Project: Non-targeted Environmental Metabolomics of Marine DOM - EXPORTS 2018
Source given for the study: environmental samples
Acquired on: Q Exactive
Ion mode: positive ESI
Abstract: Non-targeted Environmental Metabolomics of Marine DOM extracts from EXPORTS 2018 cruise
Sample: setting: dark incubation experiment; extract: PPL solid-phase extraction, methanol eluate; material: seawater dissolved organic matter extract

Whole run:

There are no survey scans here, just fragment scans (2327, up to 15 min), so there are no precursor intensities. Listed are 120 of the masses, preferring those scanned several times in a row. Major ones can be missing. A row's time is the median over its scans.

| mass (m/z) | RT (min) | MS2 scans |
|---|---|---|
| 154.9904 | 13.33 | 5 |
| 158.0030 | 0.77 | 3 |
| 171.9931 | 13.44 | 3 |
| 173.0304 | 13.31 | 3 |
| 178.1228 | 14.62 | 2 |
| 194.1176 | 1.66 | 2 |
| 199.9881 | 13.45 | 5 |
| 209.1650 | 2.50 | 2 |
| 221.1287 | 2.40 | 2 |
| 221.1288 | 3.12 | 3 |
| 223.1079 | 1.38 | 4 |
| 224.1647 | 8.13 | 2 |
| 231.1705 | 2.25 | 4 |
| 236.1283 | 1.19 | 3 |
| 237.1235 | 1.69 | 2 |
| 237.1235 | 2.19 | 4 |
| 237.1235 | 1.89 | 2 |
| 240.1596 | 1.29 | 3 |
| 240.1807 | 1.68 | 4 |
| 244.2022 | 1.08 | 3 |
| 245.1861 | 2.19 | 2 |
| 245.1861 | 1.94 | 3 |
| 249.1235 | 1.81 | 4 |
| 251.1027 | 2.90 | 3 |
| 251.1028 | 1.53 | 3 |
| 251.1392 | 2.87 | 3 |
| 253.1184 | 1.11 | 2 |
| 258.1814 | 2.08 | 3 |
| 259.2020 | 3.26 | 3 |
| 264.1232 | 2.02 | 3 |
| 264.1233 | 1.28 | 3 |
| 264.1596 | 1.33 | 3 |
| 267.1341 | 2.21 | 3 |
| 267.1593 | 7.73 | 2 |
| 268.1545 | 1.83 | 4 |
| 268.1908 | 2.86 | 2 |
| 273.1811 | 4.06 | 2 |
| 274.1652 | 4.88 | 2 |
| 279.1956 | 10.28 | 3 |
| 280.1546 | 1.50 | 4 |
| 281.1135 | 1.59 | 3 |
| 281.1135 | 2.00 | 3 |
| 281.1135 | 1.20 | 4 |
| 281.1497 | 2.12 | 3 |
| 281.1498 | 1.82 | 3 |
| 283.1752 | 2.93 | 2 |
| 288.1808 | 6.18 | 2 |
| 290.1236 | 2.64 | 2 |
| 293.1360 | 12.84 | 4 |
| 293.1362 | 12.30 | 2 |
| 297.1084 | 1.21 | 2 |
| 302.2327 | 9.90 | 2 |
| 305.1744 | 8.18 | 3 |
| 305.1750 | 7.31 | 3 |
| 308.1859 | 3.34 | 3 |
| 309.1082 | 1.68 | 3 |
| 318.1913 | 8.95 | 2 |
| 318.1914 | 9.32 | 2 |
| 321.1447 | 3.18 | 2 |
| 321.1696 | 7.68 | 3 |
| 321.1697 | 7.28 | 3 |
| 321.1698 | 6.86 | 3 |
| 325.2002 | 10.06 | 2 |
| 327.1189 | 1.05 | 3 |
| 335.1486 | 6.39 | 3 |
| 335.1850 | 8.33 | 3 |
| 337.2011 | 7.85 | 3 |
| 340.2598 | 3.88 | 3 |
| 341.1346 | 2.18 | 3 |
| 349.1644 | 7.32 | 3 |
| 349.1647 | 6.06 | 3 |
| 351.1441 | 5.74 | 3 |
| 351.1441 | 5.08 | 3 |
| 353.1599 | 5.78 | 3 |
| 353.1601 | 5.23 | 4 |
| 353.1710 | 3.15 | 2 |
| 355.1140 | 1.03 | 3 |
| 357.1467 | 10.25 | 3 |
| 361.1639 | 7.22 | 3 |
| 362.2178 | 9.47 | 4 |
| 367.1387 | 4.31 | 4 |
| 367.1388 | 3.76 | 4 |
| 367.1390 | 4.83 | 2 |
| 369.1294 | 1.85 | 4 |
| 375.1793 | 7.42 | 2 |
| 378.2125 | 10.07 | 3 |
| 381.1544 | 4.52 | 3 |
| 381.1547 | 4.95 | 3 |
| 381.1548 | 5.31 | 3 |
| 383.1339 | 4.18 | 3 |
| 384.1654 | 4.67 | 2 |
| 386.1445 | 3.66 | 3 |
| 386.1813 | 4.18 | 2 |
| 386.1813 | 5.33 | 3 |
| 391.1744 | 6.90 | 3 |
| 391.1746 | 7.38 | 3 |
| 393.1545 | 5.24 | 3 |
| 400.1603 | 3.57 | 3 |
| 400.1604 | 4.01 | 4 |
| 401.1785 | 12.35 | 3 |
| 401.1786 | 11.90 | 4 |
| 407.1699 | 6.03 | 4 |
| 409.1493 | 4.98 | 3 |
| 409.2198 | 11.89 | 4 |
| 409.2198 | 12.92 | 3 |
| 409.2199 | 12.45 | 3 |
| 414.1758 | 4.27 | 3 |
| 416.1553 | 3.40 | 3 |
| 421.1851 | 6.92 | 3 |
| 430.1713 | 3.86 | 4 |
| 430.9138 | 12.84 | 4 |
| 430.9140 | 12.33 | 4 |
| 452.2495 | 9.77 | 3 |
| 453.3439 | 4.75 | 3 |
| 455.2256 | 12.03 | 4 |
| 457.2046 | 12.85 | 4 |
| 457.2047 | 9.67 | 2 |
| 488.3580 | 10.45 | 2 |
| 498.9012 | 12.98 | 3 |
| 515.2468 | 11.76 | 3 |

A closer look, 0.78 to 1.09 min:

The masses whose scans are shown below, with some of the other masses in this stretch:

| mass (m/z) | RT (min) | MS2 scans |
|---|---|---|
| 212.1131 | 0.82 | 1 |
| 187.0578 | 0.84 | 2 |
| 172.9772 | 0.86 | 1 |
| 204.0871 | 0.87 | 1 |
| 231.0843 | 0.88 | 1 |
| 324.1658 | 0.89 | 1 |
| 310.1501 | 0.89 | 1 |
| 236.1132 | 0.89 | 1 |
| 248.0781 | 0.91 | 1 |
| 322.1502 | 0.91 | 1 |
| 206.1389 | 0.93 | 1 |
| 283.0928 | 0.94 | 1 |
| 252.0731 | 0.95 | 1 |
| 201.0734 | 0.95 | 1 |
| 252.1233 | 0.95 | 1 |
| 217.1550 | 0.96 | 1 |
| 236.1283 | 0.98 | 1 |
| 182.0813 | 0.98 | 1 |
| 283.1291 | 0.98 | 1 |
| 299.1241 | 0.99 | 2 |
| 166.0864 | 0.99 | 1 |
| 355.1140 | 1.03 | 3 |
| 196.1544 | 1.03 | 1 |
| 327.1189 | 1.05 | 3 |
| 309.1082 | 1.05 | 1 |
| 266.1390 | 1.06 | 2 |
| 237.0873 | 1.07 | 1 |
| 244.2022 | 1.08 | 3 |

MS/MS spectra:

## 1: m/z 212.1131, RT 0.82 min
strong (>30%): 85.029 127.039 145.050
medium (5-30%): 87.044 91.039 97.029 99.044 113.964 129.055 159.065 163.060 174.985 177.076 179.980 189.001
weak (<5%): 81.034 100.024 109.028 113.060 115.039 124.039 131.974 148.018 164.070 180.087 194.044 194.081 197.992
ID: C7H18NO6+; most likely C7H14O6 as [M+NH4]+. No structure assigned.
Peak assignments:
177.076 = C7H13O5+ (H2O + NH3 lost)
163.060 = C6H11O5+
159.065 = C7H11O4+ (2 H2O + NH3 lost)
145.050 = C6H9O4+
129.055 = C6H9O3+
127.039 = C6H7O3+
109.028 = C6H5O2+
99.044 = C5H7O2+
97.029 = C5H5O2+
91.039 = C3H7O3+ (C4H11NO3 lost)
87.044 = C4H7O2+
85.029 = C4H5O2+

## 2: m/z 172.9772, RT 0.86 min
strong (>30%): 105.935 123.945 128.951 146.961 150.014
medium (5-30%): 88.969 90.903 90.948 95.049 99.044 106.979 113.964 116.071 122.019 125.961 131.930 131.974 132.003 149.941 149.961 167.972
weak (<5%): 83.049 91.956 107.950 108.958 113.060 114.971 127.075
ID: Reads as inorganic or metal-containing ion.

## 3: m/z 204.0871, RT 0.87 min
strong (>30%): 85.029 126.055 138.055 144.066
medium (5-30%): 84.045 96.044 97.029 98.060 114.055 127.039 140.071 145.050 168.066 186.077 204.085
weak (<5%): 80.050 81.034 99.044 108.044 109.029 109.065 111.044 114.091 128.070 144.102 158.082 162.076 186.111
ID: The ion is C8H14NO5+. Class: Organooxygen compounds. May be an in-source fragment.
Peak assignments:
204.085 = C8H14NO5+ (precursor)
186.077 = C8H12NO4+ (H2O lost)
168.066 = C8H10NO3+ (2 H2O lost)
162.076 = C6H12NO4+ (C2H2O lost)
158.082 = C7H12NO3+ (CH2O2 lost)
145.050 = C6H9O4+ (C2H5NO lost)
144.066 = C6H10NO3+ (C2H4O2 lost)
140.071 = C7H10NO2+ (CH2O2 + H2O lost)
138.055 = C7H8NO2+
127.039 = C6H7O3+ (C2H7NO2 lost)
126.055 = C6H8NO2+ (C2H6O3 lost)
114.055 = C5H8NO2+ (C3H6O3 lost)
109.029 = C6H5O2+
99.044 = C5H7O2+ (C3H7NO3 lost)
98.060 = C5H8NO+ (C3H6O4 lost)
97.029 = C5H5O2+ (C3H9NO3 lost)
96.044 = C5H6NO+ (C3H8O4 lost)
85.029 = C4H5O2+ (C4H9NO3 lost)
84.045 = C4H6NO+ (C4H8O4 lost)

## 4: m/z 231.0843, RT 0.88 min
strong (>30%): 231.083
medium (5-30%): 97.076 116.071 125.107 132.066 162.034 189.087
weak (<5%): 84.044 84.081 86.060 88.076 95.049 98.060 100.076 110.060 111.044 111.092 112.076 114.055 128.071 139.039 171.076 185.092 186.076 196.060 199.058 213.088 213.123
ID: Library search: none. No formula scored well. Neutral losses: CH4O to 199.058. By mass alone: 171.076 C7H11N2O3+, 139.039 C7H7O3+, 128.071 C6H10NO2+, 114.055 C5H8NO2+, 112.076 C6H10NO+, 111.092 C6H11N2+, 110.060 C6H8NO+, 100.076 C5H10NO+, 98.060 C5H8NO+, 97.076 C5H9N2+, 95.049 C6H7O+, 88.076 C4H10NO+, 86.060 C4H8NO+, 84.081 C5H10N+, 84.044 C4H6NO+.

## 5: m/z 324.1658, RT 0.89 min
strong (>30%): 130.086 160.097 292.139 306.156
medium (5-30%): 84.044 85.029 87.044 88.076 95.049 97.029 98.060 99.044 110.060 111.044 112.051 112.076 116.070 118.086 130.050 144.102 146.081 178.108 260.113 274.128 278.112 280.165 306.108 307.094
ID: The ion is C13H26NO8+. Class: Organooxygen compounds.
Peak assignments:
292.139 = C12H22NO7+ (CH4O lost)
274.128 = C12H20NO6+
260.113 = C11H18NO6+
178.108 = C7H16NO4+ (C6H10O4 lost)
160.097 = C7H14NO3+ (C6H12O5 lost)
146.081 = C6H12NO3+ (C7H14O5 lost)
144.102 = C7H14NO2+ (C6H12O6 lost)
130.086 = C6H12NO2+ (C7H14O6 lost)
130.050 = C5H8NO3+ (C8H18O5 lost)
118.086 = C5H12NO2+
116.070 = C5H10NO2+
112.076 = C6H10NO+
111.044 = C6H7O2+
110.060 = C6H8NO+
99.044 = C5H7O2+
98.060 = C5H8NO+
97.029 = C5H5O2+
95.049 = C6H7O+
88.076 = C4H10NO+
87.044 = C4H7O2+
85.029 = C4H5O2+
84.044 = C4H6NO+

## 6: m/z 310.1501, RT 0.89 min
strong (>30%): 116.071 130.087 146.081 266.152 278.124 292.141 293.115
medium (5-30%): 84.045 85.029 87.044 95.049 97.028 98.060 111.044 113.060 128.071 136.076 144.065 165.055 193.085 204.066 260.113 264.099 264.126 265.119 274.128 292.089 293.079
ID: C12H24NO8+; most likely C12H23NO8 as [M+H]+. No structure assigned.
Peak assignments:
278.124 = C11H20NO7+ (CH4O lost)
260.113 = C11H18NO6+
165.055 = C9H9O3+
146.081 = C6H12NO3+ (C6H12O5 lost)
144.065 = C6H10NO3+ (C6H14O5 lost)
136.076 = C8H10NO+
130.087 = C6H12NO2+ (C6H12O6 lost)
128.071 = C6H10NO2+ (C6H14O6 lost)
116.071 = C5H10NO2+ (C7H14O6 lost)
113.060 = C6H9O2+ (C6H15NO6 lost)
111.044 = C6H7O2+
98.060 = C5H8NO+
97.028 = C5H5O2+
95.049 = C6H7O+
87.044 = C4H7O2+
85.029 = C4H5O2+
84.045 = C4H6NO+

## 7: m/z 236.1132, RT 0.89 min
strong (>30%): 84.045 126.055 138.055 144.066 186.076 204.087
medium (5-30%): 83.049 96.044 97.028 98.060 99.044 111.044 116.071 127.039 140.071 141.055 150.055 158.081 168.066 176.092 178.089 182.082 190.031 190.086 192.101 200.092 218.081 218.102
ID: [M+H]+ of C9H17NO6; probably Methyl 2-acetamido-2-deoxy-glucopyranoside, COC1OC(CO)C(O)C(O)C1NC(C)=O or a near isomer. Class: Organooxygen compounds.
Peak assignments:
218.102 = C9H16NO5+ (H2O lost)
204.087 = C8H14NO5+ (CH4O lost)
200.092 = C9H14NO4+ (2 H2O lost)
186.076 = C8H12NO4+
182.082 = C9H12NO3+ (3 H2O lost)
176.092 = C7H14NO4+ (C2H4O2 lost)
168.066 = C8H10NO3+
158.081 = C7H12NO3+ (C2H6O3 lost)
150.055 = C8H8NO2+
144.066 = C6H10NO3+ (C3H8O3 lost)
141.055 = C7H9O3+
140.071 = C7H10NO2+
138.055 = C7H8NO2+
127.039 = C6H7O3+
126.055 = C6H8NO2+
116.071 = C5H10NO2+ (C4H8O4 lost)
111.044 = C6H7O2+
99.044 = C5H7O2+ (C4H11NO4 lost)
98.060 = C5H8NO+ (C4H10O5 lost)
97.028 = C5H5O2+
96.044 = C5H6NO+
84.045 = C4H6NO+ (C5H12O5 lost)
83.049 = C5H7O+ (C4H11NO5 lost)

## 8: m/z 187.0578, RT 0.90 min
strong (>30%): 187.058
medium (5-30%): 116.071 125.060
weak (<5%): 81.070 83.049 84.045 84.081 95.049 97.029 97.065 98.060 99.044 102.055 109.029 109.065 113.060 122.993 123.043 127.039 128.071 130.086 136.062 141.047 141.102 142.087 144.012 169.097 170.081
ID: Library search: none. No formula scored well. Neutral losses: CH2O2 + H2O to 123.043. By mass alone: 136.062 C5H6N5+, 84.045 C4H6NO+. Possible markers: 136.062 (protonated adenine), 84.045 (glutamate or glutamine fragment).

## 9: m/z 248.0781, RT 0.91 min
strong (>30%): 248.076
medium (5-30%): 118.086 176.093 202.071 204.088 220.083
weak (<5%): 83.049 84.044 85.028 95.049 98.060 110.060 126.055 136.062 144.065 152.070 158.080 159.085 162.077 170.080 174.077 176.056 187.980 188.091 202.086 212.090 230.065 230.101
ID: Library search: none. Candidate ion formulas, none certain: C10H10N5O3+, score 0.92. The first would be C10H9N5O3 as [M+H]+. If C10H10N5O3+: fragment formulas: 220.083 C9H10N5O2+, 204.088 C9H10N5O+, 176.093 C8H10N5+, 174.077 C8H8N5+, 162.077 C7H8N5+, 136.062 C5H6N5+, 126.055 C6H8NO2+, 110.060 C6H8NO+, 84.044 C4H6NO+, 83.049 C5H7O+. Neutral losses: CO to 220.083, CO2 to 204.088.

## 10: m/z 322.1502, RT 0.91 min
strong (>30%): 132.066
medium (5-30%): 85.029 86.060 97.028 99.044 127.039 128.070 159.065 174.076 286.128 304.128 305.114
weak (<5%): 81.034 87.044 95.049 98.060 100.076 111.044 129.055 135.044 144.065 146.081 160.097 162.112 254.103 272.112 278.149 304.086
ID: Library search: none. Candidate ion formulas, none certain: C13H24NO8+, score 0.66. If C13H24NO8+: peaks explained: 272.112 C12H18NO6+, 174.076 C7H12NO4+, 159.065 C7H11O4+, 127.039 C6H7O3+, 99.044 C5H7O2+, 97.028 C5H5O2+, 85.029 C4H5O2+.

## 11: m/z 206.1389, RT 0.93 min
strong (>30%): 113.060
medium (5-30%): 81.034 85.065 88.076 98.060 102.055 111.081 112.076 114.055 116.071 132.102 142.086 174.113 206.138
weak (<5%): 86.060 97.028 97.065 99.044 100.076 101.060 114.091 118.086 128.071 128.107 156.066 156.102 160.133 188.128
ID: C9H20NO4+; most likely C9H19NO4 as [M+H]+. No structure assigned.
Peak assignments:
206.138 = C9H20NO4+ (precursor)
174.113 = C8H16NO3+ (CH4O lost)
156.102 = C8H14NO2+
142.086 = C7H12NO2+
132.102 = C6H14NO2+ (C3H6O2 lost)
116.071 = C5H10NO2+ (C4H10O2 lost)
113.060 = C6H9O2+
112.076 = C6H10NO+
111.081 = C7H11O+
102.055 = C4H8NO2+ (C5H12O2 lost)
98.060 = C5H8NO+
97.065 = C6H9O+
88.076 = C4H10NO+ (C5H10O3 lost)
85.065 = C5H9O+ (C4H11NO3 lost)
81.034 = C5H5O+

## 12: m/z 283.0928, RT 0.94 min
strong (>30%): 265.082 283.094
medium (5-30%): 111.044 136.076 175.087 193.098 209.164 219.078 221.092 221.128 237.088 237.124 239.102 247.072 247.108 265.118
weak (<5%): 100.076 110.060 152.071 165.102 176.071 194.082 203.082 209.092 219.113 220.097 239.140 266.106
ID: C12H15N2O6+; most likely C12H14N2O6 as [M+H]+. No structure assigned.
Peak assignments:
283.094 = C12H15N2O6+ (precursor)
265.082 = C12H13N2O5+ (H2O lost)
247.072 = C12H11N2O4+ (2 H2O lost)
239.102 = C11H15N2O4+ (CO2 lost)
237.088 = C11H13N2O4+ (CH2O2 lost)
221.092 = C11H13N2O3+ (CH2O3 lost)
219.078 = C11H11N2O3+ (CH2O2 + H2O lost)
209.092 = C10H13N2O3+ (C2H2O3 lost)
203.082 = C11H11N2O2+ (CH4O4 lost)
194.082 = C10H12NO3+ (C2H3NO3 lost)
193.098 = C10H13N2O2+ (C2H2O4 lost)
176.071 = C10H10NO2+ (C2H5NO4 lost)
175.087 = C10H11N2O+ (C2H4O5 lost)
165.102 = C9H13N2O+ (C3H2O5 lost)
152.071 = C8H10NO2+ (C4H5NO4 lost)
136.076 = C8H10NO+ (C4H5NO5 lost)
111.044 = C6H7O2+ (C6H8N2O4 lost)
110.060 = C6H8NO+ (C6H7NO5 lost)
100.076 = C5H10NO+ (C7H5NO5 lost)

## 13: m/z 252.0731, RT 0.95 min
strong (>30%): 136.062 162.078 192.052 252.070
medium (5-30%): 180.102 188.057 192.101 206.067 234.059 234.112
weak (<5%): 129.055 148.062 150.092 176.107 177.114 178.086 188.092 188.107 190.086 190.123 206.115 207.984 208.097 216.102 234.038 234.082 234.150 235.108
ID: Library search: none. Candidate ion formulas, none certain: C9H10N5O4+, score 0.93. The first would be C9H9N5O4 as [M+H]+. If C9H10N5O4+: peaks explained: 206.067 C8H8N5O2+, 192.052 C7H6N5O2+, 188.057 C8H6N5O+, 162.078 C7H8N5+, 148.062 C6H6N5+, 136.062 C5H6N5+. Neutral losses: CH2O2 to 206.067, C2H4O2 to 192.052, CH2O2 + H2O to 188.057.

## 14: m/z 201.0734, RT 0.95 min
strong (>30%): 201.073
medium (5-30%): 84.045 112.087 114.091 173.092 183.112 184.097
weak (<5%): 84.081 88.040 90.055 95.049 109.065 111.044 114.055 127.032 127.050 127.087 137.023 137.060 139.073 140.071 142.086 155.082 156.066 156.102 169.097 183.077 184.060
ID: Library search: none. No formula scored well. By mass alone: 156.066 C7H10NO3+, 155.082 C7H11N2O2+, 127.087 C6H11N2O+, 127.050 C5H7N2O2+, 90.055 C3H8NO2+, 84.045 C4H6NO+. Possible markers: 84.045 (glutamate or glutamine fragment).

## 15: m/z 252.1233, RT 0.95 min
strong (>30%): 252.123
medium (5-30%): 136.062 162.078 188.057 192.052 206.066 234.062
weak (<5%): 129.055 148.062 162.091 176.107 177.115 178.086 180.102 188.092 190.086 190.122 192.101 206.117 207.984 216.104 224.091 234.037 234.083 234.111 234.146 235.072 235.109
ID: Ion formula probably C13H18NO4+. A better scan would help confirm this.

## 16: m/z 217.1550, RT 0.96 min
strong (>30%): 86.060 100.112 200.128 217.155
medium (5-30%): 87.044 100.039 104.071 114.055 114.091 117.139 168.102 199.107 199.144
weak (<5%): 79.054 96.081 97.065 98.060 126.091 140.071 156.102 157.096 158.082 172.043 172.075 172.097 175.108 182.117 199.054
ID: C10H21N2O3+; most likely C10H20N2O3 as [M+H]+. No structure assigned. Class: Carboxylic acids and derivatives.
Peak assignments:
217.155 = C10H21N2O3+ (precursor)
200.128 = C10H18NO3+ (NH3 lost)
199.144 = C10H19N2O2+ (H2O lost)
182.117 = C10H16NO2+ (H2O + NH3 lost)
175.108 = C7H15N2O3+ (C3H6 lost)
168.102 = C9H14NO2+
157.096 = C7H13N2O2+ (C3H8O lost)
156.102 = C8H14NO2+ (C2H7NO lost)
140.071 = C7H10NO2+
126.091 = C7H12NO+ (C3H9NO2 lost)
117.139 = C6H17N2+ (C4H4O3 lost)
114.091 = C6H12NO+ (C4H9NO2 lost)
114.055 = C5H8NO2+ (C5H13NO lost)
104.071 = C4H10NO2+ (C6H11NO lost)
100.112 = C6H14N+ (C4H7NO3 lost)
100.039 = C4H6NO2+ (C6H15NO lost)
98.060 = C5H8NO+ (C5H13NO2 lost)
97.065 = C6H9O+ (C4H12N2O2 lost)
87.044 = C4H7O2+ (C6H14N2O lost)
86.060 = C4H8NO+ (C6H13NO2 lost)
79.054 = C6H7+
Chance of each structure for C10H20N2O3 [M+H]+:
4-(6-aminohexanoylamino)butanoic acid, NCCCCCC(=O)NCCCC(=O)O (in silico), p=0.17
not listed, p=0.83

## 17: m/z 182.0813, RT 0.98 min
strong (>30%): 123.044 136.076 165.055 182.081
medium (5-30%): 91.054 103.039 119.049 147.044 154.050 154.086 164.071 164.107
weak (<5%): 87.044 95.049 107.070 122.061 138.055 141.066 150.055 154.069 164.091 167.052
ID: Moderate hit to Tyrosine, Oc1ccc(CC(N)C(=O)O)cc1; C9H11NO3 as [M+H]+. The formula is firmer than the structure.
Peak assignments:
182.081 = C9H12NO3+ (precursor)
165.055 = C9H9O3+ (NH3 lost)
147.044 = C9H7O2+ (H2O + NH3 lost)
136.076 = C8H10NO+ (CH2O2 lost)
123.044 = C7H7O2+ (C2H5NO lost)
119.049 = C8H7O+ (CH5NO2 lost)
95.049 = C6H7O+ (C3H5NO2 lost)
91.054 = C7H7+ (C2H5NO3 lost)

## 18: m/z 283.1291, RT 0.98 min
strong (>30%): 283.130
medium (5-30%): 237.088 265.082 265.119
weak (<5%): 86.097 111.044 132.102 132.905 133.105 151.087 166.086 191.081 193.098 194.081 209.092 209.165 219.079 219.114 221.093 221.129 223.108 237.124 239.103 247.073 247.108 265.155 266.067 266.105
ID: Ion formula probably C13H19N2O5+.
Peak assignments:
283.130 = C13H19N2O5+ (precursor)
265.119 = C13H17N2O4+ (H2O lost)
247.108 = C13H15N2O3+ (2 H2O lost)
239.103 = C11H15N2O4+ (C2H4O lost)
237.124 = C12H17N2O3+ (CH2O2 lost)
237.088 = C11H13N2O4+ (C2H6O lost)
223.108 = C11H15N2O3+ (C2H4O2 lost)
221.129 = C12H17N2O2+ (CH2O3 lost)
221.093 = C11H13N2O3+ (C2H6O2 lost)
209.092 = C10H13N2O3+ (C3H6O2 lost)
194.081 = C10H12NO3+ (C3H7NO2 lost)
193.098 = C10H13N2O2+ (C3H6O3 lost)
191.081 = C10H11N2O2+ (C3H8O3 lost)
166.086 = C9H12NO2+ (C4H7NO3 lost)
151.087 = C8H11N2O+ (C5H8O4 lost)
132.102 = C6H14NO2+ (C7H5NO3 lost)
111.044 = C6H7O2+ (C7H12N2O3 lost)
86.097 = C5H12N+ (C8H7NO5 lost)

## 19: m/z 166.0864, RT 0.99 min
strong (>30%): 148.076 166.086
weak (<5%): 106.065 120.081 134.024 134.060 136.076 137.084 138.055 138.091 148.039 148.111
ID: C9H12NO2+; most likely C9H11NO2 as [M+H]+. No structure assigned.
Peak assignments:
166.086 = C9H12NO2+ (precursor)
148.076 = C9H10NO+ (H2O lost)
138.091 = C8H12NO+ (CO lost)
138.055 = C7H8NO2+ (C2H4 lost)
134.060 = C8H8NO+ (CH4O lost)
120.081 = C8H10N+ (CH2O2 lost)

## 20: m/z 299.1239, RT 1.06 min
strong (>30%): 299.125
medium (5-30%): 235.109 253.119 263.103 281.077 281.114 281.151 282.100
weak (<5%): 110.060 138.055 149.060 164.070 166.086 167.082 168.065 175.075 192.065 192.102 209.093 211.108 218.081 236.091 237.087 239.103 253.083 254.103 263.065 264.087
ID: Ion formula probably C13H19N2O6+.
Peak assignments:
299.125 = C13H19N2O6+ (precursor)
281.114 = C13H17N2O5+ (H2O lost)
264.087 = C13H14NO5+ (H2O + NH3 lost)
263.103 = C13H15N2O4+ (2 H2O lost)
254.103 = C12H16NO5+ (CH3NO lost)
253.119 = C12H17N2O4+ (CH2O2 lost)
253.083 = C11H13N2O5+ (C2H6O lost)
239.103 = C11H15N2O4+ (C2H4O2 lost)
237.087 = C11H13N2O4+ (C2H6O2 lost)
235.109 = C12H15N2O3+ (CH2O2 + H2O lost)
218.081 = C12H12NO3+
211.108 = C10H15N2O3+ (C3H4O3 lost)
192.102 = C11H14NO2+ (C2H5NO4 lost)
192.065 = C10H10NO3+ (C3H9NO3 lost)
175.075 = C11H11O2+ (C2H8N2O4 lost)
168.065 = C8H10NO3+ (C5H9NO3 lost)
167.082 = C8H11N2O2+ (C5H8O4 lost)
166.086 = C9H12NO2+ (C4H7NO4 lost)
164.070 = C9H10NO2+ (C4H9NO4 lost)
149.060 = C9H9O2+ (C4H10N2O4 lost)
138.055 = C7H8NO2+ (C6H11NO4 lost)
110.060 = C6H8NO+ (C7H11NO5 lost)

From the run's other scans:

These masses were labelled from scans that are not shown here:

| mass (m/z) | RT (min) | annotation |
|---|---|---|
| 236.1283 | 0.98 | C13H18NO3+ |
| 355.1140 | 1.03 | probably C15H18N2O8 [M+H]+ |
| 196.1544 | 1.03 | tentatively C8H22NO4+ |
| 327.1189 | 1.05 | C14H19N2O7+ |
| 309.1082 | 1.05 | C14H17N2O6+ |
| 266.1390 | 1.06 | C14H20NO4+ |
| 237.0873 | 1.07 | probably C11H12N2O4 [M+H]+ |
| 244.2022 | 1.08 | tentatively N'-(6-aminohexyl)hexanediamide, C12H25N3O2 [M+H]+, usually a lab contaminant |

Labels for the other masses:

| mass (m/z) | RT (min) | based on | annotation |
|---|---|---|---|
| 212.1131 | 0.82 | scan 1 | probably C7H14O6 [M+NH4]+ |
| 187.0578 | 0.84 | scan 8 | not assigned |
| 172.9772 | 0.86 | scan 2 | probably an inorganic or metal-containing ion |
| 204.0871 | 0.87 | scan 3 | C8H14NO5+ |
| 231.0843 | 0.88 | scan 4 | not assigned |
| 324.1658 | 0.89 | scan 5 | C13H26NO8+ |
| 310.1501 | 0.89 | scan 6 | probably C12H23NO8 [M+H]+ |
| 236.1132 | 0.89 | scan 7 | likely Methyl 2-acetamido-2-deoxy-glucopyranoside or an isomer, C9H17NO6 [M+H]+ |
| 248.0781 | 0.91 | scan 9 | not assigned |
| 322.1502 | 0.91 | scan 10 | not assigned |
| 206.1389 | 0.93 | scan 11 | probably C9H19NO4 [M+H]+ |
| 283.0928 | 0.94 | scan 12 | probably C12H14N2O6 [M+H]+ |
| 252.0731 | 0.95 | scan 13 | not assigned |
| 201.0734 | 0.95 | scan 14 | not assigned |
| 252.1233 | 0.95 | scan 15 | tentatively C13H18NO4+ |
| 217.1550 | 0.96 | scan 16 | probably C10H20N2O3 [M+H]+ |
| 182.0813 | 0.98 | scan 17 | tentatively Tyrosine or an isomer, C9H11NO3 [M+H]+ |
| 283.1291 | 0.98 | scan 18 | tentatively C13H19N2O5+ |
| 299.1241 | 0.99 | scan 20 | tentatively C13H19N2O6+ |
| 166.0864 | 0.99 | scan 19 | probably C9H11NO2 [M+H]+ |